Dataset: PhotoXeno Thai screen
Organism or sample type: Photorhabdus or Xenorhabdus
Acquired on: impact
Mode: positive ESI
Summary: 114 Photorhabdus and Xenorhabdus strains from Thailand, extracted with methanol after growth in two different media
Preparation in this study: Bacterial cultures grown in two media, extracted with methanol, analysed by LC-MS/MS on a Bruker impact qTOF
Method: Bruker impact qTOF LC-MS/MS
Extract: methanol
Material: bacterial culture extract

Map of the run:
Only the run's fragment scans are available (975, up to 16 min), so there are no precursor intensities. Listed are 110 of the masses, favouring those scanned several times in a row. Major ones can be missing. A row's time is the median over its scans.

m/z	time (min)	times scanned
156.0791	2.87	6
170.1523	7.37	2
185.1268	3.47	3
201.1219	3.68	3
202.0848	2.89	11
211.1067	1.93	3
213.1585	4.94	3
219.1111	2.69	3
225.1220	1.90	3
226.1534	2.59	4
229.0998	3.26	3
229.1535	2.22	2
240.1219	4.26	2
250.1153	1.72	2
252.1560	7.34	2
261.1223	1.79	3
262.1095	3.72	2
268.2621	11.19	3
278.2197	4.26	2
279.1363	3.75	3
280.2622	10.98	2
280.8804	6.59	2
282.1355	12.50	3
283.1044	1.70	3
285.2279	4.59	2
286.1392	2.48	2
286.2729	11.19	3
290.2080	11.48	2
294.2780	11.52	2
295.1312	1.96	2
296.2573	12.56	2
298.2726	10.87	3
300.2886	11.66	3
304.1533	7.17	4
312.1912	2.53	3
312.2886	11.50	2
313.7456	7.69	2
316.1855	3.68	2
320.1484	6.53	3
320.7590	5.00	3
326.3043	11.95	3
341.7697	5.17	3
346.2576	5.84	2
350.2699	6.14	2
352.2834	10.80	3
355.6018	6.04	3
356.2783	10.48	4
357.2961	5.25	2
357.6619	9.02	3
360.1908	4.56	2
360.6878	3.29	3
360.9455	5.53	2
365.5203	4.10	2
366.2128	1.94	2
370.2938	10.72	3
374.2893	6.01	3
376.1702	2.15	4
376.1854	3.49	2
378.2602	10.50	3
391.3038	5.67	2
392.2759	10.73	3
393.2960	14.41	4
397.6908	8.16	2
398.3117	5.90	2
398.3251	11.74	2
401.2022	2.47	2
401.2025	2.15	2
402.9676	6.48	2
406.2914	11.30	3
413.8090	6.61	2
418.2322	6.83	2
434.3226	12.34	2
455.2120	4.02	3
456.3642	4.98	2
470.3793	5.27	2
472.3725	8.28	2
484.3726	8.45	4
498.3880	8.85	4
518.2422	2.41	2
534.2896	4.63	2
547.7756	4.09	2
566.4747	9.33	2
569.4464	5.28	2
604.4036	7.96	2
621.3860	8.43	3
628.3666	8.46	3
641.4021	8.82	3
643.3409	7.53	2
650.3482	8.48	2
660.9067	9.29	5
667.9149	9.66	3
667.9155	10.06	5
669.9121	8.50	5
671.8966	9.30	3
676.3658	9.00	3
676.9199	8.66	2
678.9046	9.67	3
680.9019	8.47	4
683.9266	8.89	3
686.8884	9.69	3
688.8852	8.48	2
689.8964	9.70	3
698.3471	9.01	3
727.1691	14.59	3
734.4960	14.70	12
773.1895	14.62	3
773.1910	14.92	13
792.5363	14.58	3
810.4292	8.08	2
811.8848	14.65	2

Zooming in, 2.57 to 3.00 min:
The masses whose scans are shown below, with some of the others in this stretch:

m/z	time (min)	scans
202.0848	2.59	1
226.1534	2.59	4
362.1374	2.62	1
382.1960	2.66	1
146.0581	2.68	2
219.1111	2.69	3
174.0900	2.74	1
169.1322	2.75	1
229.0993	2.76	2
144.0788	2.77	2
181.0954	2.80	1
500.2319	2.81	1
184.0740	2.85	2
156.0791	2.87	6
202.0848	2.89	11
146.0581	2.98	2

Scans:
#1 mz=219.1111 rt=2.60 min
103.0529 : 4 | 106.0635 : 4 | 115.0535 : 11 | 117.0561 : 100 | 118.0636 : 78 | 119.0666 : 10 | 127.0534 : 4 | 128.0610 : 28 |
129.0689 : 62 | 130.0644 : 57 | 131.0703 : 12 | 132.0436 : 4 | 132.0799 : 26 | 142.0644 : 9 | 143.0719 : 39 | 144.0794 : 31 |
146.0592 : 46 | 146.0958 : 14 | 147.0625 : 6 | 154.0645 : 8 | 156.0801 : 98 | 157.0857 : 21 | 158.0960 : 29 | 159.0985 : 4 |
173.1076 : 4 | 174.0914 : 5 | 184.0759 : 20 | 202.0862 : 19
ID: C12H15N2O2+; most likely C12H14N2O2 as [M+H]+. No structure assigned. (p = 0.72).
Assigned peaks: 106.0635 C7H8N+; 115.0535 C9H7+; 118.0636 C8H8N+; 127.0534 C10H7+; 129.0689 C10H9+; 130.0644 C9H8N+; 132.0799 C9H10N+; 142.0644 C10H8N+; 144.0794 C10H10N+; 146.0592 C9H8NO+; 146.0958 C10H12N+; 154.0645 C11H8N+; 156.0801 C11H10N+; 158.0960 C11H12N+; 174.0914 C11H12NO+; 184.0759 C12H10NO+; 202.0862 C12H12NO2+

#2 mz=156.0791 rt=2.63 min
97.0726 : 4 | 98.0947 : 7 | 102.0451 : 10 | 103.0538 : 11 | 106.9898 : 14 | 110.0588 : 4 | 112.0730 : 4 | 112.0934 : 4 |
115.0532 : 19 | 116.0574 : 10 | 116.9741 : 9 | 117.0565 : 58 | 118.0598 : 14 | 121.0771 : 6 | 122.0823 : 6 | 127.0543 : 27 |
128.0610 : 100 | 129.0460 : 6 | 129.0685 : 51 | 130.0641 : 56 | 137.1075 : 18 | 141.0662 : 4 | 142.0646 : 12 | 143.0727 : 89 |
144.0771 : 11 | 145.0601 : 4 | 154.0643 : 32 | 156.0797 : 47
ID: Best ion formula, uncertain: C11H10N+. (p = 0.83).
Assigned peaks: 103.0538 C8H7+; 115.0532 C9H7+; 127.0543 C10H7+; 129.0685 C10H9+; 130.0641 C9H8N+; 142.0646 C10H8N+; 156.0797 C11H10N+ precursor

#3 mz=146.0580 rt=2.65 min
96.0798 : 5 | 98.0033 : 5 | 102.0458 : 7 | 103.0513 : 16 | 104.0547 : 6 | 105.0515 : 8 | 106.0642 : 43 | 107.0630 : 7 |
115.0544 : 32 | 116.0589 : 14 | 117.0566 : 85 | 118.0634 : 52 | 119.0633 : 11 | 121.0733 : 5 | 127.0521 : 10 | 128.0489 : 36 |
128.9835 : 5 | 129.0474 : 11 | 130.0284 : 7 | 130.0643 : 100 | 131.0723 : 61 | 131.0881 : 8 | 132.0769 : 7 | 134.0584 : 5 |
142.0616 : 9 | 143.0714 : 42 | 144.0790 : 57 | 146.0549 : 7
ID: The ion is C9H8NO+. Possibly formed in the source.

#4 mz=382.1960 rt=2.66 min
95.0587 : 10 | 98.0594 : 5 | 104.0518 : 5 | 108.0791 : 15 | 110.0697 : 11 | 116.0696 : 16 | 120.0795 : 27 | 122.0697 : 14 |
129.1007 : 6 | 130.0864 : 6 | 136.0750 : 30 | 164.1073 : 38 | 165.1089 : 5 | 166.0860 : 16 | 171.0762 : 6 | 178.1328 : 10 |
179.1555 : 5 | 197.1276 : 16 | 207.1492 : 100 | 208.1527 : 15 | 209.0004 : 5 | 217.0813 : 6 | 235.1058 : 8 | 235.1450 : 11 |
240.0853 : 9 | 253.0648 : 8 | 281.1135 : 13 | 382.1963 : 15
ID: Fragments with one fitting formula: 116.0696 C5H10NO2+. Ranked ion formulas (unconfirmed): C18H28N3O6+, score 0.34.

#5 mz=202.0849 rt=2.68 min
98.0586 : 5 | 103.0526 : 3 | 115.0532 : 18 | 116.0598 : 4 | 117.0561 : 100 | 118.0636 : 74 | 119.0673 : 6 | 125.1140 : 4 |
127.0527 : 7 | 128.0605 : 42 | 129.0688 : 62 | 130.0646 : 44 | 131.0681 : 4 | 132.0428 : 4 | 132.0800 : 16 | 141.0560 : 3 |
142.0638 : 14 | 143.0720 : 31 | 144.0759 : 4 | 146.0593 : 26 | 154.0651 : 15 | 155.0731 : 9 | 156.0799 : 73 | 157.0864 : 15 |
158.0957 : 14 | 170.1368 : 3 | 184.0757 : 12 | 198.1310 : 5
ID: The ion is C12H12NO2+. (p = 0.99). Class: Indoles and derivatives.
Assigned peaks: 98.0586 C5H8NO+; 115.0532 C9H7+; 118.0636 C8H8N+; 127.0527 C10H7+; 129.0688 C10H9+; 130.0646 C9H8N+; 132.0428 C8H6NO+; 132.0800 C9H10N+; 142.0638 C10H8N+; 146.0593 C9H8NO+; 154.0651 C11H8N+; 156.0799 C11H10N+; 158.0957 C11H12N+; 184.0757 C12H10NO+

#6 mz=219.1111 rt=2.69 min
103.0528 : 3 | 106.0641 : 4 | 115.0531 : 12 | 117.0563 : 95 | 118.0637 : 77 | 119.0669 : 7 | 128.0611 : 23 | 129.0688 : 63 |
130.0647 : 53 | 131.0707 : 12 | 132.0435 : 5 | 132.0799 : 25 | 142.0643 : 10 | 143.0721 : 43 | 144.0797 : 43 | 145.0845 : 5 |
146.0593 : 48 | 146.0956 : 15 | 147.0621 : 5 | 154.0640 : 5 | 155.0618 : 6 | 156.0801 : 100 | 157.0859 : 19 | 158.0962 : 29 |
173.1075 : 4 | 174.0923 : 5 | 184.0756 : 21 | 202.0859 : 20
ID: C12H15N2O2+; most likely C12H14N2O2 as [M+H]+. No structure assigned. (p = 0.75).
Assigned peaks: 115.0531 C9H7+; 118.0637 C8H8N+; 129.0688 C10H9+; 130.0647 C9H8N+; 132.0435 C8H6NO+; 132.0799 C9H10N+; 142.0643 C10H8N+; 144.0797 C10H10N+; 146.0593 C9H8NO+; 146.0956 C10H12N+; 154.0640 C11H8N+; 156.0801 C11H10N+; 158.0962 C11H12N+; 174.0923 C11H12NO+; 184.0756 C12H10NO+; 202.0859 C12H12NO2+

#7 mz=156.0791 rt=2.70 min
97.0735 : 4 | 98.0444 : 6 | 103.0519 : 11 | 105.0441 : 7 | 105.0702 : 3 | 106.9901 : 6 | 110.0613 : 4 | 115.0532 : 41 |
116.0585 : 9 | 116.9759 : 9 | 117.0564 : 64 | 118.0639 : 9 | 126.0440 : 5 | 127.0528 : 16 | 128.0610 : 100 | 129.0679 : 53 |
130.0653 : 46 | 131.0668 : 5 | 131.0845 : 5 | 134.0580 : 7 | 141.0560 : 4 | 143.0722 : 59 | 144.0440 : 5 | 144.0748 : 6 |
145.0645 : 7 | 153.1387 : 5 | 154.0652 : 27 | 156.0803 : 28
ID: Best ion formula, uncertain: C11H10N+. (p = 0.83).
Assigned peaks: 103.0519 C8H7+; 115.0532 C9H7+; 118.0639 C8H8N+; 127.0528 C10H7+; 129.0679 C10H9+; 130.0653 C9H8N+; 156.0803 C11H10N+ precursor

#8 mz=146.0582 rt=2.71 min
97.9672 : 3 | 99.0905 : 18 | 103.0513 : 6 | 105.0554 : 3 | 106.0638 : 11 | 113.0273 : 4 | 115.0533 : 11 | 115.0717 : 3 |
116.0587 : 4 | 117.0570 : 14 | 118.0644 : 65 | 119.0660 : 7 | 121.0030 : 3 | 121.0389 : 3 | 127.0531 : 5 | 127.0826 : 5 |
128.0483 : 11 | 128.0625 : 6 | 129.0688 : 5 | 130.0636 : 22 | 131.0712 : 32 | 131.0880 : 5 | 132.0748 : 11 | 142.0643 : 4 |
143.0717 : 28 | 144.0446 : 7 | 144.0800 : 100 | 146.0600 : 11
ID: Best ion formula, uncertain: C9H8NO+. Some main peaks are unassigned, so the spectrum may be mixed.

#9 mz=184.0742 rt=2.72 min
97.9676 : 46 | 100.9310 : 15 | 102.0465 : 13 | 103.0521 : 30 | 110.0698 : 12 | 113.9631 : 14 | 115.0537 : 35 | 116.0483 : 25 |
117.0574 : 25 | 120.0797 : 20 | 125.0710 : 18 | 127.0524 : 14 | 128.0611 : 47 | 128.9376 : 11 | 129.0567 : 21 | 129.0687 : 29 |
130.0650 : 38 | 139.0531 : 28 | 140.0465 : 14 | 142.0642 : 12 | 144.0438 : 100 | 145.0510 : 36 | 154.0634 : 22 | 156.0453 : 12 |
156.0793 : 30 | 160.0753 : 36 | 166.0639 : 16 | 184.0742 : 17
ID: Best ion formula, uncertain: C12H10NO+. (p = 0.67).
Assigned peaks: 103.0521 C8H7+; 115.0537 C9H7+; 116.0483 C8H6N+; 127.0524 C10H7+; 129.0687 C10H9+; 130.0650 C9H8N+; 139.0531 C11H7+; 142.0642 C10H8N+; 144.0438 C9H6NO+; 154.0634 C11H8N+; 156.0453 C10H6NO+; 156.0793 C11H10N+; 166.0639 C12H8N+; 184.0742 C12H10NO+ precursor

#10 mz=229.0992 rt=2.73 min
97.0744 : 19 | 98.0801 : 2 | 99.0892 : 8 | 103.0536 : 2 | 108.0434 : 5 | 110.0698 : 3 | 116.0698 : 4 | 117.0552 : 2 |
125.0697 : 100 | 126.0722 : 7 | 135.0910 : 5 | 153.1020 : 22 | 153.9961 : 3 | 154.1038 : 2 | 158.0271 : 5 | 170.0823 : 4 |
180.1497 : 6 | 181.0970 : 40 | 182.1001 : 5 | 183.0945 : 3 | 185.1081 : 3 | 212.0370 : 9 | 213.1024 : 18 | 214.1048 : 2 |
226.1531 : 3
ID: [M+H]+ of C10H16N2O2S; a weak lead is cyclo(methionylpropyl), CSCCC1NC(=O)C2CCCN2C1=O or something close to it. (p = 0.50).
Assigned peaks: 97.0744 C5H9N2+; 99.0892 C5H11N2+; 108.0434 C6H6NO+; 125.0697 C6H9N2O+; 135.0910 C8H11N2+; 153.1020 C8H13N2O+; 158.0271 C6H8NO2S+; 181.0970 C9H13N2O2+

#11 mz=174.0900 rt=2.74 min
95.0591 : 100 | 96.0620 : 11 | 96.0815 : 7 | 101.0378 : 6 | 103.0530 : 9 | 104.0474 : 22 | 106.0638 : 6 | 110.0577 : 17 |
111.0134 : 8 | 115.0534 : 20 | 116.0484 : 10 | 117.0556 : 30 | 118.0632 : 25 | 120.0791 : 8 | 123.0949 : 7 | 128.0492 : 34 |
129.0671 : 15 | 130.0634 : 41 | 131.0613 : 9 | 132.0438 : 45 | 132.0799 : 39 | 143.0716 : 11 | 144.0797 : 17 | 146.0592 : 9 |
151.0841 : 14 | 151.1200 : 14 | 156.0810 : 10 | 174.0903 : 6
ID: C11H12NO+; most likely C11H11NO as [M+H]+. No structure assigned. (p = 0.85).
Candidates for C11H11NO [M+H]+, with the chance of each: Pyroquilon, O=C1CCc2cccc3c2N1CC3: 0.24; Louisianin C, C=CCc1cncc2c1C(=O)CC2: 0.04; other: 0.72
Assigned peaks: 101.0378 C8H5+; 103.0530 C8H7+; 104.0474 C7H6N+; 106.0638 C7H8N+; 110.0577 C6H8NO+; 115.0534 C9H7+; 116.0484 C8H6N+; 118.0632 C8H8N+; 120.0791 C8H10N+; 128.0492 C9H6N+; 130.0634 C9H8N+; 132.0438 C8H6NO+; 132.0799 C9H10N+; 144.0797 C10H10N+; 146.0592 C9H8NO+; 156.0810 C11H10N+; 174.0903 C11H12NO+ precursor

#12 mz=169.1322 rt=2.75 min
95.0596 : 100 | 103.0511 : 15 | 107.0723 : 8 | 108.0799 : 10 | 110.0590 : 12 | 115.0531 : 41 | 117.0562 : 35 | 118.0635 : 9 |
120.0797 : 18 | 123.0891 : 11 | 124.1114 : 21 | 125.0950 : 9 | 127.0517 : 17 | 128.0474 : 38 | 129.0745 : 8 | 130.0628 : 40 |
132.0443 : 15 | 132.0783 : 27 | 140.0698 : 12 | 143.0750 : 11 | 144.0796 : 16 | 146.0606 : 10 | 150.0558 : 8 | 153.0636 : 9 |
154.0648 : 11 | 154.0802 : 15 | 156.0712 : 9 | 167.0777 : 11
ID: Best ion formula, uncertain: C9H17N2O+. Some main peaks are unassigned, so the spectrum may be mixed.

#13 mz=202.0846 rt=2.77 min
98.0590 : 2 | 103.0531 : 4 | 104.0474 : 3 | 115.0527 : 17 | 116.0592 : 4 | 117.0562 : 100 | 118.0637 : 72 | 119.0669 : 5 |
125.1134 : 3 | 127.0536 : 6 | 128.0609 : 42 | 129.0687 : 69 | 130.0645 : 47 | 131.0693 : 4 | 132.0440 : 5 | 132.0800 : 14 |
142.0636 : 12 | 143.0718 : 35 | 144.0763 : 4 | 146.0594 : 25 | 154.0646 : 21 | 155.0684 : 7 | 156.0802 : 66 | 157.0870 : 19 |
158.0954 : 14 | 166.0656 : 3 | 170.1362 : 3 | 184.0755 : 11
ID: The ion is C12H12NO2+. (p = 0.99). Class: Indoles and derivatives.
Assigned peaks: 115.0527 C9H7+; 118.0637 C8H8N+; 127.0536 C10H7+; 129.0687 C10H9+; 130.0645 C9H8N+; 132.0440 C8H6NO+; 132.0800 C9H10N+; 142.0636 C10H8N+; 146.0594 C9H8NO+; 154.0646 C11H8N+; 156.0802 C11H10N+; 158.0954 C11H12N+; 184.0755 C12H10NO+

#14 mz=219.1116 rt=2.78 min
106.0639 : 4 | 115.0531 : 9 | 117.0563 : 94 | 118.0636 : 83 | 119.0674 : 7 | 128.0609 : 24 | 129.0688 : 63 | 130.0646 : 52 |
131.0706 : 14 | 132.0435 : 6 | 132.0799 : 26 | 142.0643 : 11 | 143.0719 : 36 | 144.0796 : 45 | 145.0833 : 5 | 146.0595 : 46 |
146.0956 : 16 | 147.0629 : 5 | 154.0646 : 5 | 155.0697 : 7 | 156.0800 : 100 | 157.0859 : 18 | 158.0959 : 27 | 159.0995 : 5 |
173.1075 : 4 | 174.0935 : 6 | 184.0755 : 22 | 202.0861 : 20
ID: C12H15N2O2+; most likely C12H14N2O2 as [M+H]+. No structure assigned. (p = 0.75). Class: Indoles and derivatives.
Assigned peaks: 106.0639 C7H8N+; 115.0531 C9H7+; 118.0636 C8H8N+; 129.0688 C10H9+; 130.0646 C9H8N+; 132.0435 C8H6NO+; 132.0799 C9H10N+; 142.0643 C10H8N+; 144.0796 C10H10N+; 146.0595 C9H8NO+; 146.0956 C10H12N+; 154.0646 C11H8N+; 156.0800 C11H10N+; 158.0959 C11H12N+; 184.0755 C12H10NO+; 202.0861 C12H12NO2+

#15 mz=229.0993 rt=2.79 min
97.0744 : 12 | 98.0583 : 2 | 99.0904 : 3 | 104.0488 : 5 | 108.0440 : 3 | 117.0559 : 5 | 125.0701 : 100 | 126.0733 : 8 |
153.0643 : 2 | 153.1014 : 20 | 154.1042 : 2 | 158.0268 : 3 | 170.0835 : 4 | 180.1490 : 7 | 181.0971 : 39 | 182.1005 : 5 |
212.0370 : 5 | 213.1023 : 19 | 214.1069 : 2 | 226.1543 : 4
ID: C10H17N2O2S+; most likely C10H16N2O2S as [M+H]+. No structure assigned. This scan alone may not settle the call. (p = 0.90).
Candidates for C10H16N2O2S [M+H]+, with the chance of each: cyclo(methionylpropyl), CSCCC1NC(=O)C2CCCN2C1=O: 0.47; other: 0.53
Assigned peaks: 97.0744 C5H9N2+; 104.0488 C7H6N+; 125.0701 C6H9N2O+; 153.1014 C8H13N2O+; 181.0971 C9H13N2O2+

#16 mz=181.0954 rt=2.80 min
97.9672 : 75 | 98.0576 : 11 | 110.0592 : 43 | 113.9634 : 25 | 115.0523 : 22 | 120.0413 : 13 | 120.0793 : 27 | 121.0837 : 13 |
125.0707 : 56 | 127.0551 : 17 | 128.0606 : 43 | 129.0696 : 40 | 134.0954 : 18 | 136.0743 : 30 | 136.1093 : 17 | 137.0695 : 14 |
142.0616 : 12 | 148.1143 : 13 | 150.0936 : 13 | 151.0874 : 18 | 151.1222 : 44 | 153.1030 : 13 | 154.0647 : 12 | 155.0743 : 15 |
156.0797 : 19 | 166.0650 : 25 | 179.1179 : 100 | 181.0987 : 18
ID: Best ion formula, uncertain: C9H13N2O2+. This scan alone may not settle the call. Some main peaks are unassigned, so the spectrum may be mixed.

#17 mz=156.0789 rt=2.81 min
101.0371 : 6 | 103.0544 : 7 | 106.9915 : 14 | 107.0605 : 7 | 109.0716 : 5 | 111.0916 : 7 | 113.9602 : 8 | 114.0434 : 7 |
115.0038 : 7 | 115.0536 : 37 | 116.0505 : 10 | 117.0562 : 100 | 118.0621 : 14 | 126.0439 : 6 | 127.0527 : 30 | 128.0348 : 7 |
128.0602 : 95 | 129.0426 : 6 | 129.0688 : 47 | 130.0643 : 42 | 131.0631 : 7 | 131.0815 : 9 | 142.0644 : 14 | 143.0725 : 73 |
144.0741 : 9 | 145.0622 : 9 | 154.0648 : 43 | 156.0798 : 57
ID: Best ion formula, uncertain: C11H10N+. This scan alone may not settle the call. (p = 0.81).
Assigned peaks: 101.0371 C8H5+; 103.0544 C8H7+; 115.0536 C9H7+; 116.0505 C8H6N+; 127.0527 C10H7+; 129.0688 C10H9+; 130.0643 C9H8N+; 142.0644 C10H8N+; 156.0798 C11H10N+ precursor

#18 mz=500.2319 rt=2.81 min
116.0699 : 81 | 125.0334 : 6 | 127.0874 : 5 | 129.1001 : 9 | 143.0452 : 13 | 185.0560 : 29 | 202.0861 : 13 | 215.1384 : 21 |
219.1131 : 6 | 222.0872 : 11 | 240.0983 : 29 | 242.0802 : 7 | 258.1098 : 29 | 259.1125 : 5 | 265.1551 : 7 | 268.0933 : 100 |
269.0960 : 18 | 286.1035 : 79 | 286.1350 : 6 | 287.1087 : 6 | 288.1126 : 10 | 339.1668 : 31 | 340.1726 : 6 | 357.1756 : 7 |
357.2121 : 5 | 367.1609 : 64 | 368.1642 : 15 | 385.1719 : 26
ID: Fragments with one fitting formula: 127.0874 C6H11N2O+, 116.0699 C5H10NO2+.

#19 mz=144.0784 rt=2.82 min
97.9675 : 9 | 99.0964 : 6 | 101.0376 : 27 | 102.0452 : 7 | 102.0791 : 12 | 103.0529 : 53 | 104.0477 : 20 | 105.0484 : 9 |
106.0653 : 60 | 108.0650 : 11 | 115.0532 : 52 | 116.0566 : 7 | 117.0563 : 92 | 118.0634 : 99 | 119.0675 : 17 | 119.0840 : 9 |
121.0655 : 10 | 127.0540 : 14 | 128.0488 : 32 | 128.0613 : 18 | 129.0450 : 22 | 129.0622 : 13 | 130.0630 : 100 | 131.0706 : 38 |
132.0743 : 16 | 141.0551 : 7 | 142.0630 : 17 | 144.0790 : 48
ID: Best ion formula, uncertain: C10H10N+. This scan alone may not settle the call. (p = 0.89).
Assigned peaks: 101.0376 C8H5+; 103.0529 C8H7+; 104.0477 C7H6N+; 106.0653 C7H8N+; 115.0532 C9H7+; 118.0634 C8H8N+; 127.0540 C10H7+; 128.0488 C9H6N+; 130.0630 C9H8N+; 144.0790 C10H10N+ precursor

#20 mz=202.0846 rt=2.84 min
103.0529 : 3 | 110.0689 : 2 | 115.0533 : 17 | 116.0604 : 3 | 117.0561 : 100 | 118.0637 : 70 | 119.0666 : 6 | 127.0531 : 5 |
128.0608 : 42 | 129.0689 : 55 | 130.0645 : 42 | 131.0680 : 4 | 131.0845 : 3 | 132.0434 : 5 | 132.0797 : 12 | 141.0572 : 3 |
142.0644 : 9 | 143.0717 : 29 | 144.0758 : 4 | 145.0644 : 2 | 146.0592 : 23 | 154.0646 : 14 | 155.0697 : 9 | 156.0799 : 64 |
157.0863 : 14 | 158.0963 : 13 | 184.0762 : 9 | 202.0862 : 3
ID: The ion is C12H12NO2+. (p = 0.91).
Assigned peaks: 115.0533 C9H7+; 118.0637 C8H8N+; 127.0531 C10H7+; 129.0689 C10H9+; 130.0645 C9H8N+; 132.0434 C8H6NO+; 132.0797 C9H10N+; 142.0644 C10H8N+; 146.0592 C9H8NO+; 154.0646 C11H8N+; 156.0799 C11H10N+; 158.0963 C11H12N+; 184.0762 C12H10NO+; 202.0862 C12H12NO2+ precursor

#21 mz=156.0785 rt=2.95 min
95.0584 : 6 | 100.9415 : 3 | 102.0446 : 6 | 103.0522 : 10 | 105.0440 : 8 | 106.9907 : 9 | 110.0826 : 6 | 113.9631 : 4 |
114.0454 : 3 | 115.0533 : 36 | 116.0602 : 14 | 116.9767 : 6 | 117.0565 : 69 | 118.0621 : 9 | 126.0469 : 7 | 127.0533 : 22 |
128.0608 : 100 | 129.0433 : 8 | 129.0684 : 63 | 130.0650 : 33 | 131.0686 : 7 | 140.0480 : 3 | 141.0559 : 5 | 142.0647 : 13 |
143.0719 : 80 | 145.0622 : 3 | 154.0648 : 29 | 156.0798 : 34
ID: Best ion formula, uncertain: C11H10N+. This scan alone may not settle the call. (p = 0.81).
Assigned peaks: 103.0522 C8H7+; 115.0533 C9H7+; 127.0533 C10H7+; 129.0684 C10H9+; 142.0647 C10H8N+; 156.0798 C11H10N+ precursor

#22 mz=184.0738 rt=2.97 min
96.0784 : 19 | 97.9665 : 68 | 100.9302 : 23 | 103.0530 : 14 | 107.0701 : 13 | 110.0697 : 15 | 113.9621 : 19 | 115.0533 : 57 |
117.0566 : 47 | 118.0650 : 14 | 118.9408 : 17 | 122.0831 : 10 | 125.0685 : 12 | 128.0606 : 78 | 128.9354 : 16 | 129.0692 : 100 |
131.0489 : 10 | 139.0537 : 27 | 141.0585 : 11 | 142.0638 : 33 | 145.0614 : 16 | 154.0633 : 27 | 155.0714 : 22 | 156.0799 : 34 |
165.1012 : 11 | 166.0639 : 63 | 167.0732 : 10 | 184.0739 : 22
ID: Best ion formula, uncertain: C12H10NO+. This scan alone may not settle the call. (p = 0.66).
Assigned peaks: 103.0530 C8H7+; 115.0533 C9H7+; 118.0650 C8H8N+; 129.0692 C10H9+; 131.0489 C9H7O+; 139.0537 C11H7+; 142.0638 C10H8N+; 154.0633 C11H8N+; 156.0799 C11H10N+; 166.0639 C12H8N+; 184.0739 C12H10NO+ precursor

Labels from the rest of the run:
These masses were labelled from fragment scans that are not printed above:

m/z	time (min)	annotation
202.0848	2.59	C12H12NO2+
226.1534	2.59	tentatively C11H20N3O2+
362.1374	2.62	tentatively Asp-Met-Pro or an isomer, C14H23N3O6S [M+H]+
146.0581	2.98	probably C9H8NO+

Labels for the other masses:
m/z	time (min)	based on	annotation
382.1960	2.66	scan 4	unknown
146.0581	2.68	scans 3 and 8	probably C9H8NO+
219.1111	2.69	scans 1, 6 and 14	probably C12H14N2O2 [M+H]+
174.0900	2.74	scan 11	probably C11H11NO [M+H]+
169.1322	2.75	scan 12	tentatively C9H17N2O+ (the spectrum may be mixed)
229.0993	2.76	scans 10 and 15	tentatively cyclo(methionylpropyl) or an isomer, C10H16N2O2S [M+H]+
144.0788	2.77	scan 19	tentatively C10H10N+
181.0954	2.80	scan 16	tentatively C9H13N2O2+ (the spectrum may be mixed)
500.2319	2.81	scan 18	unknown
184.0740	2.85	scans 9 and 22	tentatively C12H10NO+
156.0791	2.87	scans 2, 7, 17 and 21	tentatively C11H10N+
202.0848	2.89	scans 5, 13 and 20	C12H12NO2+